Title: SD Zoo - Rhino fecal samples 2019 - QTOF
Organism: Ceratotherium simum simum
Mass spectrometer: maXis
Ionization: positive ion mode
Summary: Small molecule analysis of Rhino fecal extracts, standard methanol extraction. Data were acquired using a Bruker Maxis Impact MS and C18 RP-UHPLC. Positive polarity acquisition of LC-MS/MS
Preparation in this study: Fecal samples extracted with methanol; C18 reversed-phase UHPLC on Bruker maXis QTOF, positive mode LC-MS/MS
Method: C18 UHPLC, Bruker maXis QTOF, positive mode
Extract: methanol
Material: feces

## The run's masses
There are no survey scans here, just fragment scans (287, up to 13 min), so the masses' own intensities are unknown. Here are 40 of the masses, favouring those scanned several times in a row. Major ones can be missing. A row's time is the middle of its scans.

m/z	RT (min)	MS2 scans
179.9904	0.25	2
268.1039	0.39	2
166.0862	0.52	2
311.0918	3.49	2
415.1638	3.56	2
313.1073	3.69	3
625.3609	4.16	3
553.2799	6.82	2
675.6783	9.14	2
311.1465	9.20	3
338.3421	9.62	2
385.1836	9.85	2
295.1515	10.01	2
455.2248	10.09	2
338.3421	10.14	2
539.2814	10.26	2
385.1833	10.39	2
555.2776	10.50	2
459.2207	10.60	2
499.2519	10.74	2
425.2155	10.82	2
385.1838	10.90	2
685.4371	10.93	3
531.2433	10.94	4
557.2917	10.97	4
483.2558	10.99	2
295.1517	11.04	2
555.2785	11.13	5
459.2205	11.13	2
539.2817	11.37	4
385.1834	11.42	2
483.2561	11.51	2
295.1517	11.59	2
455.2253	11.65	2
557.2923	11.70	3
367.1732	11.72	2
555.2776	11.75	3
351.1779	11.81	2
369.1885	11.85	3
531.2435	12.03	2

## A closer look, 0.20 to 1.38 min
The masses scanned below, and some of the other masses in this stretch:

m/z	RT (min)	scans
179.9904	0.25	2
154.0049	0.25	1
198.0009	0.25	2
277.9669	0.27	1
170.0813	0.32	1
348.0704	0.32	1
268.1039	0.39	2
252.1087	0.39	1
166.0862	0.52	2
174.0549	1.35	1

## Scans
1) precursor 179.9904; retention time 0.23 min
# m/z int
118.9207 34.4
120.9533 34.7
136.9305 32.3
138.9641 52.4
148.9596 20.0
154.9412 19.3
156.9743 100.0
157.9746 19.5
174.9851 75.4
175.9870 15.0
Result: Likely inorganic or metal-containing ion. Estimated probability 0.80.

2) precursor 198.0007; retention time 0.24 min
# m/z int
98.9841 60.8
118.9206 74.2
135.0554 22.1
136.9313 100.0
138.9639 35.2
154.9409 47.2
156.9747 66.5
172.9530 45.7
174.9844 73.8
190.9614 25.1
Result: Likely inorganic or metal-containing ion. Estimated probability 0.80.

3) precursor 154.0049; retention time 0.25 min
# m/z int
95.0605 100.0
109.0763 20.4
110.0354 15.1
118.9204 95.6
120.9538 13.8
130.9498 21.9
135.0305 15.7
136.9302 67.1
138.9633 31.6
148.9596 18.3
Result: No formula scored well. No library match.

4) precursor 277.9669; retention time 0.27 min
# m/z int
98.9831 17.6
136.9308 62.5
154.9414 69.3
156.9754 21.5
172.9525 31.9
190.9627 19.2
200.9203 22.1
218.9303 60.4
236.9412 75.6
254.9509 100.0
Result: Likely inorganic or metal-containing ion. Estimated probability 0.80.

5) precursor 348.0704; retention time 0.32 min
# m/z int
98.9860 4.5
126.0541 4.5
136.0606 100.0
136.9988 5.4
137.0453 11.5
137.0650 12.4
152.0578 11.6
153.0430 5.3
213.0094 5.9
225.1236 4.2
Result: Likely adenosine 5'-monophosphate, Nc1ncnc2c1ncn2C1OC(COP(=O)(O)O)C(O)C1O or a close isomer (C10H14N5O7P, [M+H]+). Estimated probability 0.82. Likely class: Purine nucleotides.
Peaks: 153.0430: C3H10N2O3P+; 126.0541: C6H8NO2+

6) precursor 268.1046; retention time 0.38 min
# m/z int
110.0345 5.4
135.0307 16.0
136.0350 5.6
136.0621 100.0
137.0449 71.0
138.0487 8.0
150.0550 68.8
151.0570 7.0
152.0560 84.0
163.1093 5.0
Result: [M+H]+ of C10H13N5O4; best candidate, uncertain: Adenosine, Nc1ncnc2c1ncn2C1OC(CO)C(O)C1O. Estimated probability 0.65. Likely class: Purine nucleosides.
Peaks: 152.0560: C5H6N5O+; 150.0550: C8H8NO2+; 137.0449: C5H5N4O+; 136.0621: C5H6N5+; 135.0307: C5H3N4O+; 110.0345: C4H4N3O+
Chance of each structure for C10H13N5O4 [M+H]+: Adenosine, Nc1ncnc2c1ncn2C1OC(CO)C(O)C1O, p=0.65; 2'-Deoxyguanosine, N=c1nc(O)c2ncn(C3CC(O)C(CO)O3)c2[nH]1, p=0.03; not listed, p=0.32

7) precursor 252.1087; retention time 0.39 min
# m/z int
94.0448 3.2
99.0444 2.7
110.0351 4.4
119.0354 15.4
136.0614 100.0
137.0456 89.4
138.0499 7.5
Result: [M+H]+ of C10H13N5O3; best candidate, uncertain: Deoxyadenosine, Nc1ncnc2c1ncn2C1CC(O)C(CO)O1. Estimated probability 0.59.
Peaks: 136.0614: C5H6N5+; 119.0354: C5H3N4+; 110.0351: C4H4N3O+
Chance of each structure for C10H13N5O3 [M+H]+: Deoxyadenosine, Nc1ncnc2c1ncn2C1CC(O)C(CO)O1, p=0.59; 5'-deoxyadenosine, CC1OC(n2cnc3c(N)ncnc32)C(O)C1O, p=0.04; cordycepin, Nc1ncnc2c1ncn2C1OC(CO)CC1O, p=0.04; not listed, p=0.33

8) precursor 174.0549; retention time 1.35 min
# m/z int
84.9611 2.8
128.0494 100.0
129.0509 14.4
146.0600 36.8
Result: [M+H]+ of C10H7NO2; best candidate, uncertain: 2-quinolinecarboxylic acid, O=C(O)c1ccc2ccccc2n1. Estimated probability 0.64.
Peaks: 146.0600: C9H8NO+ loss of CO; 128.0494: C9H6N+ loss of CH2O2
Chance of each structure for C10H7NO2 [M+H]+: 2-quinolinecarboxylic acid, O=C(O)c1ccc2ccccc2n1, p=0.64; not listed, p=0.36

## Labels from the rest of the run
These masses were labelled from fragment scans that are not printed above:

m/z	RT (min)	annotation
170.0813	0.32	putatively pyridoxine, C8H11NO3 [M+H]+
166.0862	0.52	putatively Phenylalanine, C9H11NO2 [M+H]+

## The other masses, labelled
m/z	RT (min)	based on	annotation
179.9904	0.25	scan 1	probably an inorganic or metal-containing ion
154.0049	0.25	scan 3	unlabelled
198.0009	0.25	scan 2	probably an inorganic or metal-containing ion
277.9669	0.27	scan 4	probably an inorganic or metal-containing ion
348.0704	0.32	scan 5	likely adenosine 5'-monophosphate or an isomer, C10H14N5O7P [M+H]+
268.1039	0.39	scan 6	tentatively Adenosine, C10H13N5O4 [M+H]+
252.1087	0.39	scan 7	tentatively Deoxyadenosine, C10H13N5O3 [M+H]+
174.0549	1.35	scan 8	tentatively 2-quinolinecarboxylic acid, C10H7NO2 [M+H]+